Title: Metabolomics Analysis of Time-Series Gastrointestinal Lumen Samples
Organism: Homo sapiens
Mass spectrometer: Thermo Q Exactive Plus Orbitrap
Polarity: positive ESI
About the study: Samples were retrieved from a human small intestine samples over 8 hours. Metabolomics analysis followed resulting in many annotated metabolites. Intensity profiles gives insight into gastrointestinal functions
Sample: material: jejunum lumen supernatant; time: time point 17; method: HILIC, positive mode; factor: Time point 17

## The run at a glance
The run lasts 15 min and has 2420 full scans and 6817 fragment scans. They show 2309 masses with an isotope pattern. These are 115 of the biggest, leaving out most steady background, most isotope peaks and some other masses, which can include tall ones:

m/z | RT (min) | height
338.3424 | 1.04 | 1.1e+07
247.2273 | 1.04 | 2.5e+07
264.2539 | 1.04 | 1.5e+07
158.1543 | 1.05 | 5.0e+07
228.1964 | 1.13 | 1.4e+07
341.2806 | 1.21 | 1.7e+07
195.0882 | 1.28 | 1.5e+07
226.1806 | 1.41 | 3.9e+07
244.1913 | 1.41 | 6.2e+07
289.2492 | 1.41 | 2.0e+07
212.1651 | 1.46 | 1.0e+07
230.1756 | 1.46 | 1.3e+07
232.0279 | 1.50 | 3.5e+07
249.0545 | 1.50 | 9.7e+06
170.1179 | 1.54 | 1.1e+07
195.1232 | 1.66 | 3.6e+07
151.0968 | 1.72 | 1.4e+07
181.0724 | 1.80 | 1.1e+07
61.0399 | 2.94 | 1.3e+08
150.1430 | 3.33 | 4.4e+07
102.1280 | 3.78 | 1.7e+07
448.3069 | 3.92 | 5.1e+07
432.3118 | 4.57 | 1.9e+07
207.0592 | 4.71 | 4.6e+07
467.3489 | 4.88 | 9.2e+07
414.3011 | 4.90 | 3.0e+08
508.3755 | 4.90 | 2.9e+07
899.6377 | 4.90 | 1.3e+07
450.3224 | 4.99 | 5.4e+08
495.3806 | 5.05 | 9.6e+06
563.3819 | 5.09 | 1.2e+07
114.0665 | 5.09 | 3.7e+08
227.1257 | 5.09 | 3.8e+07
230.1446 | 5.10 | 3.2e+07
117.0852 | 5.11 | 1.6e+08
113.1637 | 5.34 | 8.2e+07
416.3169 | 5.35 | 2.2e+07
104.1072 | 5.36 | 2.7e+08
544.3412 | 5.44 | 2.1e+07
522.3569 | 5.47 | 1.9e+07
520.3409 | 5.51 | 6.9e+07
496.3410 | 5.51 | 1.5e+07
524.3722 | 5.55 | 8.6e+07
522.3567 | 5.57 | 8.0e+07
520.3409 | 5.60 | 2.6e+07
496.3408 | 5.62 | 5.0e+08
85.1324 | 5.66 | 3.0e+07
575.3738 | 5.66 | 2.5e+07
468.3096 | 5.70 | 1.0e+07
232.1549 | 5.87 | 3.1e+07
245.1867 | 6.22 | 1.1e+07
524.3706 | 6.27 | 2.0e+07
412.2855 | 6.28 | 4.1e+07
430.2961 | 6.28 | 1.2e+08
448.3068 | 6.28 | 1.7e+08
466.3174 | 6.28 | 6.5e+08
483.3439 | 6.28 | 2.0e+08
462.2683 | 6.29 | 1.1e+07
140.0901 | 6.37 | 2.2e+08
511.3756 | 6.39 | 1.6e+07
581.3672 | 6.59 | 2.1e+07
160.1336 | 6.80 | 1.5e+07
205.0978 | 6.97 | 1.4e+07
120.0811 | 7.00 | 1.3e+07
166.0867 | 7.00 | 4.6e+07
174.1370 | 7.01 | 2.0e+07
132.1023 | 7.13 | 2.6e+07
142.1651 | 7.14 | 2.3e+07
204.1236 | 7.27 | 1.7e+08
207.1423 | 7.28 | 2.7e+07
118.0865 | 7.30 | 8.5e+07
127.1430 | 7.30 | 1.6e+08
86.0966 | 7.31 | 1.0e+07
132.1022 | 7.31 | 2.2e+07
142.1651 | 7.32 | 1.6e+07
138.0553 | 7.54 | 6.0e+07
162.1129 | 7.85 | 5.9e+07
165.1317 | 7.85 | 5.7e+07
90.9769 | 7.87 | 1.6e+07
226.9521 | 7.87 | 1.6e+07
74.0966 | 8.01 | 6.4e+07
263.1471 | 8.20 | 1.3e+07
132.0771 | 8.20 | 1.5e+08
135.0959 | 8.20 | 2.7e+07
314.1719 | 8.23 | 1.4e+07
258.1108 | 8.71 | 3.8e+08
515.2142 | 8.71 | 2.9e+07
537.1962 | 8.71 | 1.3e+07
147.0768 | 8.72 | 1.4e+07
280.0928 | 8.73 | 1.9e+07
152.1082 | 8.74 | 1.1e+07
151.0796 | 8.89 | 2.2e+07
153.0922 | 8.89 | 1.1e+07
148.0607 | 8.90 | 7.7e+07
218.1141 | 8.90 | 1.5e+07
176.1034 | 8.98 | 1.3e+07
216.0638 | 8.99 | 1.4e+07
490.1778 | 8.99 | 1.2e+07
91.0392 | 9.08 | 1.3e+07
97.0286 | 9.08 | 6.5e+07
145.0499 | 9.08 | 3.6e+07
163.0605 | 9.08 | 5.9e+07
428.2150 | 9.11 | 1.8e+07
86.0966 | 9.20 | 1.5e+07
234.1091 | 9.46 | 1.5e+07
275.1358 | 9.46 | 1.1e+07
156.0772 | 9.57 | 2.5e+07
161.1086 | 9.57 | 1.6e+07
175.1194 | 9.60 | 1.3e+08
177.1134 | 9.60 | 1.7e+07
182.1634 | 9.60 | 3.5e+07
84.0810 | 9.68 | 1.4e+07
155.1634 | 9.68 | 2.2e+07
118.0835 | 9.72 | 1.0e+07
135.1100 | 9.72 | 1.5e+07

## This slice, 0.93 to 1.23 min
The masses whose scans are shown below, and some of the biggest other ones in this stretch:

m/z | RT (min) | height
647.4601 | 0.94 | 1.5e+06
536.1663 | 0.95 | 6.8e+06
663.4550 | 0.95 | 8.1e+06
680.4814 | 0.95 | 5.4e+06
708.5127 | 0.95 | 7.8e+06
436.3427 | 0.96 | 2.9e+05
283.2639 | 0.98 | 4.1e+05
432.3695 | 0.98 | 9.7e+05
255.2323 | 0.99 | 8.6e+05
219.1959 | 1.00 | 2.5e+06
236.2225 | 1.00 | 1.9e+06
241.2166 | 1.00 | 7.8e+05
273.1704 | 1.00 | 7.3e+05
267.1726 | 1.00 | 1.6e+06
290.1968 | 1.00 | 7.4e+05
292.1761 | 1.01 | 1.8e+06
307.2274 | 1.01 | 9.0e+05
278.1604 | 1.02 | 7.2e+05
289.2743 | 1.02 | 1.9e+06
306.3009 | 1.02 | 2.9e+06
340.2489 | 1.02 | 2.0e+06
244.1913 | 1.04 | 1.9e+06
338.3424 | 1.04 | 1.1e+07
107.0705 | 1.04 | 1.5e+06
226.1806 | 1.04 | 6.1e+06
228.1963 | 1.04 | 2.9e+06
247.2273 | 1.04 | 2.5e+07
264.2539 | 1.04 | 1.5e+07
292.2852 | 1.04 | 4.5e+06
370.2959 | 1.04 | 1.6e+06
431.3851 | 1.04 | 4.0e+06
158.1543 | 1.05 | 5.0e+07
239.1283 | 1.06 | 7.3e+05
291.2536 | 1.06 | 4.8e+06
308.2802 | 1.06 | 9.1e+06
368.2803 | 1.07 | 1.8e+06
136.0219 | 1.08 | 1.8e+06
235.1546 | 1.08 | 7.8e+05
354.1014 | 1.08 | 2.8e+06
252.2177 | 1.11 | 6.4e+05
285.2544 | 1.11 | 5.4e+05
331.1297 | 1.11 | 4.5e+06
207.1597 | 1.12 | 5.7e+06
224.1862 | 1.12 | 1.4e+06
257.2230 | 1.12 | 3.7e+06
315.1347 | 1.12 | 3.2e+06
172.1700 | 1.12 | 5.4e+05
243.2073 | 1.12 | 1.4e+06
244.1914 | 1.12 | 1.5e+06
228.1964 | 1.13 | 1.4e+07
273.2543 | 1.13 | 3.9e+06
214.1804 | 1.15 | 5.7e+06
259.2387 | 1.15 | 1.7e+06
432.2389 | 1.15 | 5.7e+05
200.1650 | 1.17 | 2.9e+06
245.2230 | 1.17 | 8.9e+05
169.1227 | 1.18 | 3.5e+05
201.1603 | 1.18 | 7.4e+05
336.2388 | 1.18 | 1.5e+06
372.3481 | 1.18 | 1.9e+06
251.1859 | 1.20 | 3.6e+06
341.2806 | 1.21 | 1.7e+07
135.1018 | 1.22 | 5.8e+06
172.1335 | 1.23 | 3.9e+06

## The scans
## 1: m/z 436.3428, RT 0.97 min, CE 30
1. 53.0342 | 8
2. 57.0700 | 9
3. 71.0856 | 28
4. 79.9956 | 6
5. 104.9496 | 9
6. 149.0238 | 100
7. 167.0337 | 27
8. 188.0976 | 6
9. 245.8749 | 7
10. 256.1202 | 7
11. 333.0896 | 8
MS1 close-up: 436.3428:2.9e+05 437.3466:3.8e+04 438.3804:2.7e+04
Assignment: Ion C26H46NO4+, likely [M+NH4]+ of C26H42O4; structure open. Estimated probability 0.90. Likely class: Benzene and substituted derivatives.
Candidates for C26H42O4 [M+NH4]+, with the chance of each: Dinonyl phthalate, CCCCCCCCCOC(=O)c1ccccc1C(=O)OCCCCCCCCC (0.11); Octyl decyl phthalate, CCCCCCCCCCOC(=O)c1ccccc1C(=O)OCCCCCCCC (0.05); 1-O-heptyl 2-O-undecyl benzene-1,2-dicarboxylate, CCCCCCCCCCCOC(=O)c1ccccc1C(=O)OCCCCCCC (0.04); bis(2-ethylheptyl) benzene-1,2-dicarboxylate, CCCCCC(CC)COC(=O)c1ccccc1C(=O)OCC(CC)CCCCC (0.03); none of these (0.77)
Assigned peaks: 57.0700 = C4H9+; 71.0856 = C5H11+; 149.0238 = C8H5O3+; 167.0337 = C8H7O4+

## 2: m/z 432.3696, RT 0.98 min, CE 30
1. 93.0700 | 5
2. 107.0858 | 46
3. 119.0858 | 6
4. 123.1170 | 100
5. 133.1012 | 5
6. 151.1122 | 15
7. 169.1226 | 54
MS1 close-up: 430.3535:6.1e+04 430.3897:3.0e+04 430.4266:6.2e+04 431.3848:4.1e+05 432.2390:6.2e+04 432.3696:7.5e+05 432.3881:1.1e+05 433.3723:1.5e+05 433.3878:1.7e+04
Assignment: Best ion formula, uncertain: C24H50NO5+. The call may need more than this one scan. Estimated probability 0.69.
Assigned peaks: 93.0700 = C7H9+; 107.0858 = C8H11+; 119.0858 = C9H11+; 123.1170 = C9H15+; 133.1012 = C10H13+; 151.1122 = C10H15O+; 169.1226 = C10H17O2+

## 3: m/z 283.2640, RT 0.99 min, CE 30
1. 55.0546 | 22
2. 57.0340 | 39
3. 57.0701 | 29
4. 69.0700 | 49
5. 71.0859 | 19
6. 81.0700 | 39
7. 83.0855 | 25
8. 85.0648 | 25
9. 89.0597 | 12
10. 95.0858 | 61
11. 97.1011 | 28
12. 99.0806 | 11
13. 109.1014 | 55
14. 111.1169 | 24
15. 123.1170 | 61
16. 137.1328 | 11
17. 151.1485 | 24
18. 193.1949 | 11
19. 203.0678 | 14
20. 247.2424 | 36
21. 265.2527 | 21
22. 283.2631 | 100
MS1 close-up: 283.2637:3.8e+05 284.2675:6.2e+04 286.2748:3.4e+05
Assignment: Ion C18H35O2+, likely [M+H]+ of C18H34O2; structure open. Estimated probability 0.80.
Assigned peaks: 55.0546 = C4H7+; 57.0340 = C3H5O+; 57.0701 = C4H9+; 69.0700 = C5H9+; 71.0859 = C5H11+; 81.0700 = C6H9+; 83.0855 = C6H11+; 85.0648 = C5H9O+; 95.0858 = C7H11+; 97.1011 = C7H13+; 99.0806 = C6H11O+; 109.1014 = C8H13+; 111.1169 = C8H15+; 123.1170 = C9H15+; 137.1328 = C10H17+; 151.1485 = C11H19+; 193.1949 = C14H25+ (C4H10O2 lost); 247.2424 = C18H31+ (2 H2O lost); 265.2527 = C18H33O+ (H2O lost); 283.2631 = C18H35O2+ (precursor)

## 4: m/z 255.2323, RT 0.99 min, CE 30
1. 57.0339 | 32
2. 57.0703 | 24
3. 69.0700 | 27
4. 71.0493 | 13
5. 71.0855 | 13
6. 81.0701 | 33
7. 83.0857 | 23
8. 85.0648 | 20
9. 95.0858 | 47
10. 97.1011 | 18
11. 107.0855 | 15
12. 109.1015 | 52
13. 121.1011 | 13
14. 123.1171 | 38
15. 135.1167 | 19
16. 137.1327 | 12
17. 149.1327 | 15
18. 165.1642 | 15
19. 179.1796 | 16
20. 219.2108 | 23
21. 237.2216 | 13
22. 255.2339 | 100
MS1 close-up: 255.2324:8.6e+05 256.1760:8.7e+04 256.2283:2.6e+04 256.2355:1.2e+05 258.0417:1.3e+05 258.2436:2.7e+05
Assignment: Ion formula C16H31O2+; adduct and structure open. Estimated probability 1.00.
Assigned peaks: 57.0339 = C3H5O+; 57.0703 = C4H9+; 69.0700 = C5H9+; 71.0493 = C4H7O+; 71.0855 = C5H11+; 81.0701 = C6H9+; 83.0857 = C6H11+; 85.0648 = C5H9O+; 95.0858 = C7H11+; 97.1011 = C7H13+; 107.0855 = C8H11+; 109.1015 = C8H13+; 121.1011 = C9H13+; 123.1171 = C9H15+; 135.1167 = C10H15+; 137.1327 = C10H17+; 165.1642 = C12H21+ (C4H10O2 lost); 179.1796 = C13H23+ (C3H8O2 lost); 219.2108 = C16H27+ (2 H2O lost); 237.2216 = C16H29O+ (H2O lost); 255.2339 = C16H31O2+ (precursor)

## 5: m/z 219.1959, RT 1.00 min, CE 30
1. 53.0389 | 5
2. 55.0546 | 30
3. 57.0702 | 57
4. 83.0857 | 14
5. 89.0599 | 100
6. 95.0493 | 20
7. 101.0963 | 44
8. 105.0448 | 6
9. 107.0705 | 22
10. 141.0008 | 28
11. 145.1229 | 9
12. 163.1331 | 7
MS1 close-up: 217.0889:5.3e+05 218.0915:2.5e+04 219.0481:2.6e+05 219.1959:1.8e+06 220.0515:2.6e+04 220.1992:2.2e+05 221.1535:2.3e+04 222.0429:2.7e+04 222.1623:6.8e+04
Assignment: Ion formula C12H27O3+; adduct and structure open. Estimated probability 1.00. Likely class: Organooxygen compounds.
Assigned peaks: 53.0389 = C4H5+; 55.0546 = C4H7+; 57.0702 = C4H9+; 83.0857 = C6H11+; 101.0963 = C6H13O+; 107.0705 = C4H11O3+; 145.1229 = C8H17O2+ (C4H10O lost); 163.1331 = C8H19O3+ (C4H8 lost)

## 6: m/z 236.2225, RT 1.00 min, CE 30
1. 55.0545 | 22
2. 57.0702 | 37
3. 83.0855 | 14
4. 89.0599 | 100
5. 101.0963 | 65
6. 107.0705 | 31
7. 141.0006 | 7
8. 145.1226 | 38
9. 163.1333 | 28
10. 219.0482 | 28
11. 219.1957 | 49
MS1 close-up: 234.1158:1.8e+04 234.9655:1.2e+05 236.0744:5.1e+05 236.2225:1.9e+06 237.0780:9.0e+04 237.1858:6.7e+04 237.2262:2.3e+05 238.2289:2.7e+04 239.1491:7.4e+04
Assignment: Likely 1-[2-(2-butoxyethoxy)ethoxy]butane, CCCCOCCOCCOCCCC (C12H26O3, [M+NH4]+). Estimated probability 0.79. Likely class: Organooxygen compounds.
Candidates for C12H26O3 [M+NH4]+, with the chance of each: 1-[2-(2-butoxyethoxy)ethoxy]butane, CCCCOCCOCCOCCCC (0.79); none of these (0.21)
Assigned peaks: 55.0545 = C4H7+; 57.0702 = C4H9+ (piece *CCCC); 83.0855 = C6H11+; 101.0963 = C6H13O+ (piece *CCOCCCC); 107.0705 = C4H11O3+; 163.1333 = C8H19O3+ (piece *OCCOCCOCCCC); 219.1957 = C12H27O3+ (NH3 lost)

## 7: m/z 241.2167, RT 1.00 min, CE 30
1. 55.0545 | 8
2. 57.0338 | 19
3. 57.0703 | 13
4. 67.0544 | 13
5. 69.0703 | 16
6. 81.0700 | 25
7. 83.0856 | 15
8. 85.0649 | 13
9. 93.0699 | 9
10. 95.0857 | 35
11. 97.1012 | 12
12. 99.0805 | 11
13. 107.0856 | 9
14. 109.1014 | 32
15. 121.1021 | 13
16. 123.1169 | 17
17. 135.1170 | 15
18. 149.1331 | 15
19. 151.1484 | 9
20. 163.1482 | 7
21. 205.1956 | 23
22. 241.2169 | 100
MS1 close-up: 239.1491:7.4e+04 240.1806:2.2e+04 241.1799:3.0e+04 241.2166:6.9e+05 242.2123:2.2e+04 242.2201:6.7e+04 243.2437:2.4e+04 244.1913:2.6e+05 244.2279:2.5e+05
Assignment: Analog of FA 18:1; mass difference -42.0470, -C3H6. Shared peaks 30, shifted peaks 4. Ion C15H29O2+, neutral C15H28O2. Probably C3H6 fewer (shorter chain); the site is not known. The formula is firmer than the structure.
Assigned peaks: 55.0545 = C4H7+; 57.0338 = C3H5O+; 57.0703 = C4H9+; 67.0544 = C5H7+; 69.0703 = C5H9+; 81.0700 = C6H9+; 83.0856 = C6H11+; 85.0649 = C5H9O+; 93.0699 = C7H9+; 95.0857 = C7H11+; 97.1012 = C7H13+; 99.0805 = C6H11O+; 107.0856 = C8H11+; 109.1014 = C8H13+; 121.1021 = C9H13+; 123.1169 = C9H15+; 151.1484 = C11H19+ (C4H10O2 lost); 163.1482 = C12H19+; 205.1956 = C15H25+ (2 H2O lost); 241.2169 = C15H29O2+ (precursor)

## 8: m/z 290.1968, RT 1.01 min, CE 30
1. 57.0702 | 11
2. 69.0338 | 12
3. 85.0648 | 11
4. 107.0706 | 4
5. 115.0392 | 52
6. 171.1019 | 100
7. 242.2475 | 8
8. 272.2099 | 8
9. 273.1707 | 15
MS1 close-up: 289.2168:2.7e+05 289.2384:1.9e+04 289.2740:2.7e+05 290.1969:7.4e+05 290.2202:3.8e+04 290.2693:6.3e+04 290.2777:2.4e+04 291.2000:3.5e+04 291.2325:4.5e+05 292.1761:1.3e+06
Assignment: Ion formula C14H28NO5+; adduct and structure open. Estimated probability 1.00.
Assigned peaks: 57.0702 = C4H9+; 69.0338 = C4H5O+; 85.0648 = C5H9O+; 107.0706 = C4H11O3+; 115.0392 = C5H7O3+; 171.1019 = C9H15O3+; 273.1707 = C14H25O5+ (NH3 lost)

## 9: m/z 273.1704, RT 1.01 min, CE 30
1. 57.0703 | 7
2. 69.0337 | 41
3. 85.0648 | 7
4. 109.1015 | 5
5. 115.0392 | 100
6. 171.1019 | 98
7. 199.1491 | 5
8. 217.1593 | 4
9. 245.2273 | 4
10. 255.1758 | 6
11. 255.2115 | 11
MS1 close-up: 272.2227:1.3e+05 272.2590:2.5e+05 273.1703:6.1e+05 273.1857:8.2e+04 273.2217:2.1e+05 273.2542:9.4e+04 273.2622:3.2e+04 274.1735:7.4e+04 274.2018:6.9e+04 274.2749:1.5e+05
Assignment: Appears at about the same time as scan 8, which has this ion among its fragments, so it may be a piece broken off in the ion source. From this scan alone: [M+H]+ of C14H24O5; best candidate, uncertain: dibutyl oxolane-2,5-dicarboxylate, CCCCOC(=O)C1CCC(C(=O)OCCCC)O1. Estimated probability 0.53.
Candidates for C14H24O5 [M+H]+, with the chance of each: dibutyl oxolane-2,5-dicarboxylate, CCCCOC(=O)C1CCC(C(=O)OCCCC)O1 (0.53); bis(2-methylpropyl) oxolane-2,5-dicarboxylate, CC(C)COC(=O)C1CCC(C(=O)OCC(C)C)O1 (0.06); none of these (0.41)
Assigned peaks: 57.0703 = C4H9+; 69.0337 = C4H5O+; 85.0648 = C5H9O+; 109.1015 = C8H13+; 115.0392 = C5H7O3+; 171.1019 = C9H15O3+

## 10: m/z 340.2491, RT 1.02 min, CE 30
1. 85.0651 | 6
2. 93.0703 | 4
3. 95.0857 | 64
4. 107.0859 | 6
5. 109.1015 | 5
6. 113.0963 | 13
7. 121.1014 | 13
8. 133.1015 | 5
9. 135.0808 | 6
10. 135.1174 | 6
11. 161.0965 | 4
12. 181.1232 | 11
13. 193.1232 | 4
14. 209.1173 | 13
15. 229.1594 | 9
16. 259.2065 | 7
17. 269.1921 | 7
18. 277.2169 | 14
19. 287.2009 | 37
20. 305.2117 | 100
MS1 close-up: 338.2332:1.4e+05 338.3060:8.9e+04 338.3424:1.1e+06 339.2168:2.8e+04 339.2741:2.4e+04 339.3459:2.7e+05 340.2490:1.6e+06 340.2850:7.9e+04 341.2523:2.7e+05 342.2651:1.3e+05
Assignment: Ion C19H34NO4+, likely [M+NH4]+ of C19H30O4; structure open. Estimated probability 0.97.
Assigned peaks: 85.0651 = C5H9O+; 93.0703 = C7H9+; 95.0857 = C7H11+; 107.0859 = C8H11+; 109.1015 = C8H13+; 113.0963 = C7H13O+; 121.1014 = C9H13+; 133.1015 = C10H13+; 135.0808 = C9H11O+; 135.1174 = C10H15+; 161.0965 = C11H13O+; 181.1232 = C11H17O2+; 193.1232 = C12H17O2+; 209.1173 = C12H17O3+; 229.1594 = C16H21O+; 259.2065 = C18H27O+; 277.2169 = C18H29O2+ (CH5NO2 lost); 287.2009 = C19H27O2+ (2 H2O + NH3 lost); 305.2117 = C19H29O3+ (H2O + NH3 lost)

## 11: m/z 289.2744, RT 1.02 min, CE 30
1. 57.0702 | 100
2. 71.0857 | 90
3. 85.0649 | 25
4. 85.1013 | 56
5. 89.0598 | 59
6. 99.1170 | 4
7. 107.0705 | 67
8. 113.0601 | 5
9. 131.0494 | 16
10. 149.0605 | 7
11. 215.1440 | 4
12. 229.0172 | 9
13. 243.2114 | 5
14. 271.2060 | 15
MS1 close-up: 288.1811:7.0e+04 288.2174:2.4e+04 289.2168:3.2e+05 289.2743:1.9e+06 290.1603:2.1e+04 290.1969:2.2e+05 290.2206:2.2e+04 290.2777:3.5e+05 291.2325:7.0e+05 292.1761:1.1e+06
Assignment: Ion C17H37O3+, likely [M+H]+ of C17H36O3; structure open. Estimated probability 0.96. Likely class: Organooxygen compounds.
Candidates for C17H36O3 [M+H]+, with the chance of each: 2-(2-tridecoxyethoxy)ethanol, CCCCCCCCCCCCCOCCOCCO (0.27); none of these (0.73)
Assigned peaks: 57.0702 = C4H9+; 71.0857 = C5H11+; 85.0649 = C5H9O+; 85.1013 = C6H13+; 99.1170 = C7H15+; 107.0705 = C4H11O3+

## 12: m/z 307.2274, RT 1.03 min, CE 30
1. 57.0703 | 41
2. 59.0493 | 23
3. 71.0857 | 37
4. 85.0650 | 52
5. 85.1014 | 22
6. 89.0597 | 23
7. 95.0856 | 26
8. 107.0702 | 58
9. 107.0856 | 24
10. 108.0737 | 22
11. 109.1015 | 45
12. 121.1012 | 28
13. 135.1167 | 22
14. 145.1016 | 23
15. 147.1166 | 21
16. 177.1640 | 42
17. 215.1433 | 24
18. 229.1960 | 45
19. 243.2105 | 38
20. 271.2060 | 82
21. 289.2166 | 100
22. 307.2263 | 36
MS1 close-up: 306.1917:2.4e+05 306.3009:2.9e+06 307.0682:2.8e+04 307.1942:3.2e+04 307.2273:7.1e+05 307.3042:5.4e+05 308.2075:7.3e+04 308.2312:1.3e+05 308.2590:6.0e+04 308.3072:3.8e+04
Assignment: Ion formula C19H31O3+; adduct and structure open. Estimated probability 1.00.
Assigned peaks: 57.0703 = C4H9+; 59.0493 = C3H7O+; 71.0857 = C5H11+; 85.0650 = C5H9O+; 85.1014 = C6H13+; 95.0856 = C7H11+; 107.0702 = C4H11O3+; 107.0856 = C8H11+; 109.1015 = C8H13+; 121.1012 = C9H13+; 135.1167 = C10H15+; 145.1016 = C11H13+; 147.1166 = C11H15+; 177.1640 = C13H21+; 229.1960 = C17H25+ (C2H6O3 lost); 243.2105 = C18H27+ (CH2O2 + H2O lost); 271.2060 = C19H27O+ (2 H2O lost); 289.2166 = C19H29O2+ (H2O lost); 307.2263 = C19H31O3+ (precursor)

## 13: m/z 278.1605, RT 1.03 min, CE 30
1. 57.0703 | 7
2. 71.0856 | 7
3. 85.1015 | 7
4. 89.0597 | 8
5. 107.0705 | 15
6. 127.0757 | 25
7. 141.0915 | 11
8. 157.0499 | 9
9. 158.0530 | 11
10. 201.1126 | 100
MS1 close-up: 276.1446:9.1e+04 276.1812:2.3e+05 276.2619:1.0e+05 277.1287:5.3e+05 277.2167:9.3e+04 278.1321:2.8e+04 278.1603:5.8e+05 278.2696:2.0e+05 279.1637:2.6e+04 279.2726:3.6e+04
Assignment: Ion formula C12H24NO6+; adduct and structure open. Estimated probability 0.99.
Assigned peaks: 57.0703 = C4H9+; 71.0856 = C5H11+; 85.1015 = C6H13+; 89.0597 = C4H9O2+; 107.0705 = C4H11O3+; 127.0757 = C7H11O2+; 141.0915 = C8H13O2+; 201.1126 = C10H17O4+ (C2H7NO2 lost)

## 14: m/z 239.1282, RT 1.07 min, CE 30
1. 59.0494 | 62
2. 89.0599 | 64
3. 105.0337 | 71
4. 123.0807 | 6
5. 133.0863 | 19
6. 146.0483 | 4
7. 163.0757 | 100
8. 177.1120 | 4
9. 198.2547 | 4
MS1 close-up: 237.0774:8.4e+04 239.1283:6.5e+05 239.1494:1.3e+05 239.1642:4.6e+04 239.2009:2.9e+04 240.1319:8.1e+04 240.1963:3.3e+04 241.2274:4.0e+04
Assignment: Ion C13H19O4+, likely [M+H]+ of C13H18O4; structure open. Estimated probability 0.96.
Candidates for C13H18O4 [M+H]+, with the chance of each: 2-[2-(2-methoxyethoxy)ethoxy]-1-phenylethanone, COCCOCCOCC(=O)c1ccccc1 (0.14); 1-(2-hydroxypropoxy)propan-2-yl benzoate, CC(O)COCC(C)OC(=O)c1ccccc1 (0.09); none of these (0.77)
Assigned peaks: 59.0494 = C3H7O+; 89.0599 = C4H9O2+; 105.0337 = C7H5O+; 123.0807 = C8H11O+; 133.0863 = C6H13O3+; 163.0757 = C10H11O2+ (C3H8O2 lost)

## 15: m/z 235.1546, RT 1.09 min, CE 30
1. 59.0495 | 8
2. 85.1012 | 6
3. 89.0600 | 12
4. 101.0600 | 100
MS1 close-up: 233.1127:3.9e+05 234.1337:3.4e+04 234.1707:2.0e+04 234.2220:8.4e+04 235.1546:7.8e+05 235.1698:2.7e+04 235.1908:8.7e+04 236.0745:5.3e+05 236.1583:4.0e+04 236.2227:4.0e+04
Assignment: Ion C11H23O5+, likely [M+H]+ of C11H22O5; structure open. Estimated probability 0.97.
Assigned peaks: 59.0495 = C3H7O+; 85.1012 = C6H13+; 89.0600 = C4H9O2+; 101.0600 = C5H9O2+

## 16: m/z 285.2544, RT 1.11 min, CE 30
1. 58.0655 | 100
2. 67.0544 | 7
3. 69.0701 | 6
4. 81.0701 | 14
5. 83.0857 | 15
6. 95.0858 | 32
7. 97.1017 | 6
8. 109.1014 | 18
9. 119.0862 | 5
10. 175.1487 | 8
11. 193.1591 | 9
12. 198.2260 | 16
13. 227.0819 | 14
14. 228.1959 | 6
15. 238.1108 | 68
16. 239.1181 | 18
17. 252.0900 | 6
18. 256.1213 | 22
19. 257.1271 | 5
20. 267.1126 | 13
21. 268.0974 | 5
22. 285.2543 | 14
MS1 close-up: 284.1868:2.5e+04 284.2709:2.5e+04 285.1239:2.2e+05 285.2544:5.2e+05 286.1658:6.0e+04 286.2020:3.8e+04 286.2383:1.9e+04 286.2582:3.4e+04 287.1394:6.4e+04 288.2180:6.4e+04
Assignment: Small ions: 109.1014 C8H13+, 97.1017 C7H13+, 95.0858 C7H11+, 83.0857 C6H11+, 81.0701 C6H9+, 69.0701 C5H9+, 67.0544 C5H7+, 58.0655 C3H8N+.

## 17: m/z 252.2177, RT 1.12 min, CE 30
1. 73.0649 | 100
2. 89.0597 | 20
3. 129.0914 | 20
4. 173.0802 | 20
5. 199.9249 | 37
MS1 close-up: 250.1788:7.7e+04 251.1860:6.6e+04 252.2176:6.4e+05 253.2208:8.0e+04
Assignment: Ion C12H30NO4+, likely [M+NH4]+ of C12H26O4; structure open. Estimated probability 0.72. Likely class: Organooxygen compounds. This scan alone may not settle the call.
Candidates for C12H26O4 [M+NH4]+, with the chance of each: 2-[2-(2-ethoxypropoxy)propoxy]-1-methoxypropane, CCOC(C)COC(C)COC(C)COC (0.25); 1-ethoxy-2-[2-(2-methoxypropoxy)propoxy]propane, CCOCC(C)OCC(C)OCC(C)OC (0.18); none of these (0.57)
Assigned peaks: 73.0649 = C4H9O+; 89.0597 = C4H9O2+; 129.0914 = C7H13O2+

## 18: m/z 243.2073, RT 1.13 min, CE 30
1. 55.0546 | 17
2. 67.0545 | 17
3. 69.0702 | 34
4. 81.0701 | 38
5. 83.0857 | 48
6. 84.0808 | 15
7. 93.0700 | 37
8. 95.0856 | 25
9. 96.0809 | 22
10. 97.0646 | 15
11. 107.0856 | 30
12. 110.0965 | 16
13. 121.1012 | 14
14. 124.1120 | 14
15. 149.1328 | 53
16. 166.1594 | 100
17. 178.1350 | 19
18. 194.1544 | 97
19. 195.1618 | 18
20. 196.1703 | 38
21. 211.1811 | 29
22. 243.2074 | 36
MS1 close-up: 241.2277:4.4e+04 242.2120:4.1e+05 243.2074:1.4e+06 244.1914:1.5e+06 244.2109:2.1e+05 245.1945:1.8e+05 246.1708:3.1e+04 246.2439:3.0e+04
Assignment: Ion formula C13H27N2O2+; adduct and structure open. Another ion of the same compound would help confirm this. Estimated probability 0.98.
Assigned peaks: 55.0546 = C4H7+; 67.0545 = C5H7+; 69.0702 = C5H9+; 81.0701 = C6H9+; 83.0857 = C6H11+; 84.0808 = C5H10N+; 93.0700 = C7H9+; 95.0856 = C7H11+; 96.0809 = C6H10N+; 97.0646 = C6H9O+; 107.0856 = C8H11+; 110.0965 = C7H12N+; 121.1012 = C9H13+; 124.1120 = C8H14N+; 149.1328 = C11H17+; 166.1594 = C11H20N+ (C2H7NO2 lost); 178.1350 = C12H18O+•; 194.1544 = C12H20NO+; 196.1703 = C12H22NO+ (CH5NO lost); 211.1811 = C12H23N2O+ (CH4O lost); 243.2074 = C13H27N2O2+ (precursor)

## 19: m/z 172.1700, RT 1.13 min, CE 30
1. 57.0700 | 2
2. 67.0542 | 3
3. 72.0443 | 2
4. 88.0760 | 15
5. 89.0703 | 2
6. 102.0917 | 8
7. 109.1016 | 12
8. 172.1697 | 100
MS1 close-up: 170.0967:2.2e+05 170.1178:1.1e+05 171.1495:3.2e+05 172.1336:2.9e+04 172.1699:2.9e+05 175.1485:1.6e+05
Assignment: Ion C10H22NO+, likely [M+H]+ of C10H21NO; structure open. Estimated probability 0.94.
Candidates for C10H21NO [M+H]+, with the chance of each: Decanamide, CCCCCCCCCC(N)=O (0.44); none of these (0.56)
Assigned peaks: 57.0700 = C4H9+; 67.0542 = C5H7+; 72.0443 = C3H6NO+; 88.0760 = C4H10NO+ (C6H12 lost); 102.0917 = C5H12NO+ (C5H10 lost); 109.1016 = C8H13+; 172.1697 = C10H22NO+ (precursor)

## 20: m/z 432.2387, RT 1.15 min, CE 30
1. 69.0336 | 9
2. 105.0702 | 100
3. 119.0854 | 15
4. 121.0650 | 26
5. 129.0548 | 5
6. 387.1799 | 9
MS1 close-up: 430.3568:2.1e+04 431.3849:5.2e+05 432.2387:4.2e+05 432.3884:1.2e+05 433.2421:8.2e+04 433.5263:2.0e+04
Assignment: Ion C24H34NO6+, likely [M+NH4]+ of C24H30O6; structure open. Estimated probability 0.96.
Assigned peaks: 69.0336 = C4H5O+; 105.0702 = C8H9+; 119.0854 = C9H11+; 121.0650 = C8H9O+; 129.0548 = C6H9O3+

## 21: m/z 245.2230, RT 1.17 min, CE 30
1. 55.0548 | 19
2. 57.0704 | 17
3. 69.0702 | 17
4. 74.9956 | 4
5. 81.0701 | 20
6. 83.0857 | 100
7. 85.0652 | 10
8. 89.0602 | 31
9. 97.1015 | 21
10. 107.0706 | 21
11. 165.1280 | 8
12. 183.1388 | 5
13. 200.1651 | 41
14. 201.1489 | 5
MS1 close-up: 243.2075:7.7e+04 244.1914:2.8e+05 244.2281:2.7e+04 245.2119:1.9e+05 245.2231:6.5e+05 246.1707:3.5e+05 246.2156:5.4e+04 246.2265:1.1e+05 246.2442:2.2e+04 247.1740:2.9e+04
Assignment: Best ion formula, uncertain: C13H29N2O2+. Estimated probability 0.83.
Assigned peaks: 55.0548 = C4H7+; 57.0704 = C4H9+; 69.0702 = C5H9+; 81.0701 = C6H9+; 83.0857 = C6H11+; 85.0652 = C5H9O+; 97.1015 = C7H13+; 200.1651 = C11H22NO2+ (C2H7N lost)

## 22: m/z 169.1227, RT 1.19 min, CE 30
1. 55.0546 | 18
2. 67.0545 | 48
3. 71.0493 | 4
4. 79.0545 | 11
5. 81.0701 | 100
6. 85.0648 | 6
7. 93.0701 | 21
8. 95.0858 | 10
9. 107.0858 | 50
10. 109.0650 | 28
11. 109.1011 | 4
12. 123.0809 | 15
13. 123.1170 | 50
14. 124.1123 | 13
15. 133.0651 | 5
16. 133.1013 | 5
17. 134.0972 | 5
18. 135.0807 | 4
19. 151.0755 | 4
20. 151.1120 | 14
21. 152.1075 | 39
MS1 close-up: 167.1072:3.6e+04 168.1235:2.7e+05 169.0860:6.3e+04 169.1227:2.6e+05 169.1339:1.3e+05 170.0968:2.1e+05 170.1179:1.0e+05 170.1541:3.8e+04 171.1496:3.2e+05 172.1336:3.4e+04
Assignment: Ion formula C10H17O2+; adduct and structure open. Estimated probability 1.00.
Assigned peaks: 55.0546 = C4H7+; 67.0545 = C5H7+; 71.0493 = C4H7O+ (C6H10O lost); 79.0545 = C6H7+ (C4H10O2 lost); 81.0701 = C6H9+ (C4H8O2 lost); 85.0648 = C5H9O+ (C5H8O lost); 93.0701 = C7H9+ (C3H8O2 lost); 95.0858 = C7H11+ (C3H6O2 lost); 107.0858 = C8H11+ (C2H6O2 lost); 109.0650 = C7H9O+ (C3H8O lost); 109.1011 = C8H13+ (C2H4O2 lost); 123.0809 = C8H11O+ (C2H6O lost); 123.1170 = C9H15+ (CH2O2 lost); 133.1013 = C10H13+ (2 H2O lost); 135.0807 = C9H11O+; 151.1120 = C10H15O+ (H2O lost)

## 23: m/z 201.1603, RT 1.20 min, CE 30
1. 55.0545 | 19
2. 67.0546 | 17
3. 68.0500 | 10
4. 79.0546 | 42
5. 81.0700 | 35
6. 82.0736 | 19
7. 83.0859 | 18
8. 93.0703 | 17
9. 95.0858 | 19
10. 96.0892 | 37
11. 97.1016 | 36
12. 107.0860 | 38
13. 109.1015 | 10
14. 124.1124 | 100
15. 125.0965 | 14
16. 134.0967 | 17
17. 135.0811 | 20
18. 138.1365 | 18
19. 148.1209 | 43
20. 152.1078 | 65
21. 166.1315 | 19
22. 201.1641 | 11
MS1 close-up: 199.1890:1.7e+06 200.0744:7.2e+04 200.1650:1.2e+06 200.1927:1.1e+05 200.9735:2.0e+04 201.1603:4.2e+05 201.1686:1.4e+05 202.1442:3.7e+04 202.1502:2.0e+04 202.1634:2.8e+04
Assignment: Ion C10H21N2O2+, likely [M+NH4]+ of C10H17NO2; structure open. Estimated probability 0.97.
Candidates for C10H17NO2 [M+NH4]+, with the chance of each: methyl 8-cyanooctanoate, COC(=O)CCCCCCCC#N (0.40); none of these (0.60)
Assigned peaks: 55.0545 = C4H7+; 67.0546 = C5H7+; 68.0500 = C4H6N+; 79.0546 = C6H7+; 81.0700 = C6H9+; 83.0859 = C6H11+; 93.0703 = C7H9+; 95.0858 = C7H11+; 97.1016 = C7H13+; 107.0860 = C8H11+; 109.1015 = C8H13+ (C2H8N2O2 lost); 124.1124 = C8H14N+ (C2H7NO2 lost); 125.0965 = C8H13O+ (C2H8N2O lost); 134.0967 = C9H12N+; 152.1078 = C9H14NO+

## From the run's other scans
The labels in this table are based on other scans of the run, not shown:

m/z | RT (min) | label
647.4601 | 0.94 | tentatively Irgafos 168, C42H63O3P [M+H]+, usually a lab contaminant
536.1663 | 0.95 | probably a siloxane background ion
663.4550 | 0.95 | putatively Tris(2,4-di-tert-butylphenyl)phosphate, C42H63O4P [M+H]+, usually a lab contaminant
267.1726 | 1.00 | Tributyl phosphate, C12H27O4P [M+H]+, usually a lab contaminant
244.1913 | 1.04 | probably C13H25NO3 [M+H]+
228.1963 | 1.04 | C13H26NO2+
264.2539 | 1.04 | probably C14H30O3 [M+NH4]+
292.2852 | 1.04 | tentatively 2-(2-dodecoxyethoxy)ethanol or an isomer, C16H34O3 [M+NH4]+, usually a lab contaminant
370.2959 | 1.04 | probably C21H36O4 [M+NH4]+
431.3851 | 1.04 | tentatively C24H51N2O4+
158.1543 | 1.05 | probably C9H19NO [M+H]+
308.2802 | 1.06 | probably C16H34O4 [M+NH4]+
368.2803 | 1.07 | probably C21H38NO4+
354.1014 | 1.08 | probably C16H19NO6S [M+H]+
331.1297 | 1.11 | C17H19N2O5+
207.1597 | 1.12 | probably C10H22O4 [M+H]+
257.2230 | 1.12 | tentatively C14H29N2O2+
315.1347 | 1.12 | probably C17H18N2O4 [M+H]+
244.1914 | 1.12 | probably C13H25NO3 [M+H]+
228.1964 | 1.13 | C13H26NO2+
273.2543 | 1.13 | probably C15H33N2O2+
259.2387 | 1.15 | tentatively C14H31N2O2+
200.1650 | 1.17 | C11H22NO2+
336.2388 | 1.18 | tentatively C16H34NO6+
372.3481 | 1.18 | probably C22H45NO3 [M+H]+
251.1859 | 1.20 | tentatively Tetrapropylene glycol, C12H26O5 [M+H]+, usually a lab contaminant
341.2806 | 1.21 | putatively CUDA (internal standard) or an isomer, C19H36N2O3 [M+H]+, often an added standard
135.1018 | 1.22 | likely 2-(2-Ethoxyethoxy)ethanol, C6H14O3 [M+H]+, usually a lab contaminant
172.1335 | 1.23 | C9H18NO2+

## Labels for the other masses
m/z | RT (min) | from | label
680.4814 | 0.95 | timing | probably [M+NH4]+ of the molecule that gives 663.4550 (putatively Tris(2,4-di-tert-butylphenyl)phosphate), usually a lab contaminant
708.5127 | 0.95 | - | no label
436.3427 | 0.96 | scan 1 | probably C26H42O4 [M+NH4]+
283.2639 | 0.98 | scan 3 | probably C18H34O2 [M+H]+
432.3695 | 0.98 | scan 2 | tentatively C24H50NO5+
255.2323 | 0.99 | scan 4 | C16H31O2+
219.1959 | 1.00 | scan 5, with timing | probably [M+H]+ of the molecule that gives 236.2225 (likely 1-[2-(2-butoxyethoxy)ethoxy]butane), usually a lab contaminant
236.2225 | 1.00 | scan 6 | likely 1-[2-(2-butoxyethoxy)ethoxy]butane, C12H26O3 [M+NH4]+, usually a lab contaminant
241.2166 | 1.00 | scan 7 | C15H29O2+
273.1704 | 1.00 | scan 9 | tentatively dibutyl oxolane-2,5-dicarboxylate, C14H24O5 [M+H]+
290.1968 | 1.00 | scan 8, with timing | probably [M+NH4]+ of the molecule that gives 273.1704 (tentatively dibutyl oxolane-2,5-dicarboxylate)
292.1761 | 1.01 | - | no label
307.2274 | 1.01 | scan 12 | C19H31O3+
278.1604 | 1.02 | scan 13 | C12H24NO6+
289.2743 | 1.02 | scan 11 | probably C17H36O3 [M+H]+
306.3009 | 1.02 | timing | probably [M+NH4]+ of the molecule that gives 289.2743 (C17H36O3)
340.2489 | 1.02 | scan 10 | probably C19H30O4 [M+NH4]+
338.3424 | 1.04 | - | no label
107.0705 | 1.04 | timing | probably an in-source fragment of the molecule that gives 289.2743 (C17H36O3)
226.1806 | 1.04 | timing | probably [M+H-H2O]+ of the molecule that gives 244.1913 (C13H25NO3)
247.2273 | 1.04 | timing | probably [M+H]+ of the molecule that gives 264.2539 (C14H30O3)
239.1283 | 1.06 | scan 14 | probably C13H18O4 [M+H]+
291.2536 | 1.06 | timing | probably [M+H]+ of the molecule that gives 308.2802 (C16H34O4)
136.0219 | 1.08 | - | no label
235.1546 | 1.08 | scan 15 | probably C11H22O5 [M+H]+
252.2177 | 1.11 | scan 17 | probably C12H26O4 [M+NH4]+
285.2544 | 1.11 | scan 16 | no label
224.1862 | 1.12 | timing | probably [M+NH4]+ of the molecule that gives 207.1597 (C10H22O4)
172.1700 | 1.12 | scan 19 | probably C10H21NO [M+H]+
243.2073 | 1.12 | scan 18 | probably C13H27N2O2+
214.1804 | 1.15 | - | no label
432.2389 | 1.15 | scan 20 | probably C24H30O6 [M+NH4]+
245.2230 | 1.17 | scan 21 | tentatively C13H29N2O2+
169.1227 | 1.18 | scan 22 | C10H17O2+
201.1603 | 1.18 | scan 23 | probably C10H17NO2 [M+NH4]+

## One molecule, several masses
- At 0.95 min, 2 masses probably come from one molecule, putatively Tris(2,4-di-tert-butylphenyl)phosphate (C42H63O4P), usually a lab contaminant: 663.4550 [M+H]+ and 680.4814 [M+NH4]+.
- At 1.00 min, 2 masses probably come from one molecule, likely 1-[2-(2-butoxyethoxy)ethoxy]butane (C12H26O3), usually a lab contaminant: 236.2225 [M+NH4]+ and 219.1959 [M+H]+.
- At 1.00 min, 2 masses probably come from one molecule, tentatively dibutyl oxolane-2,5-dicarboxylate (C14H24O5): 273.1704 [M+H]+ and 290.1968 [M+NH4]+.
- At 1.02 min, 3 masses probably come from one molecule, C17H36O3: 289.2743 [M+H]+, 306.3009 [M+NH4]+ and 107.0705 fragment.
- At 1.04 min, 2 masses probably come from one molecule, C13H25NO3: 244.1913 [M+H]+ and 226.1806 [M+H-H2O]+.
- At 1.04 min, 2 masses probably come from one molecule, C14H30O3: 264.2539 [M+NH4]+ and 247.2273 [M+H]+.
- At 1.06 min, 2 masses probably come from one molecule, C16H34O4: 308.2802 [M+NH4]+ and 291.2536 [M+H]+.
- At 1.12 min, 2 masses probably come from one molecule, C10H22O4: 207.1597 [M+H]+ and 224.1862 [M+NH4]+.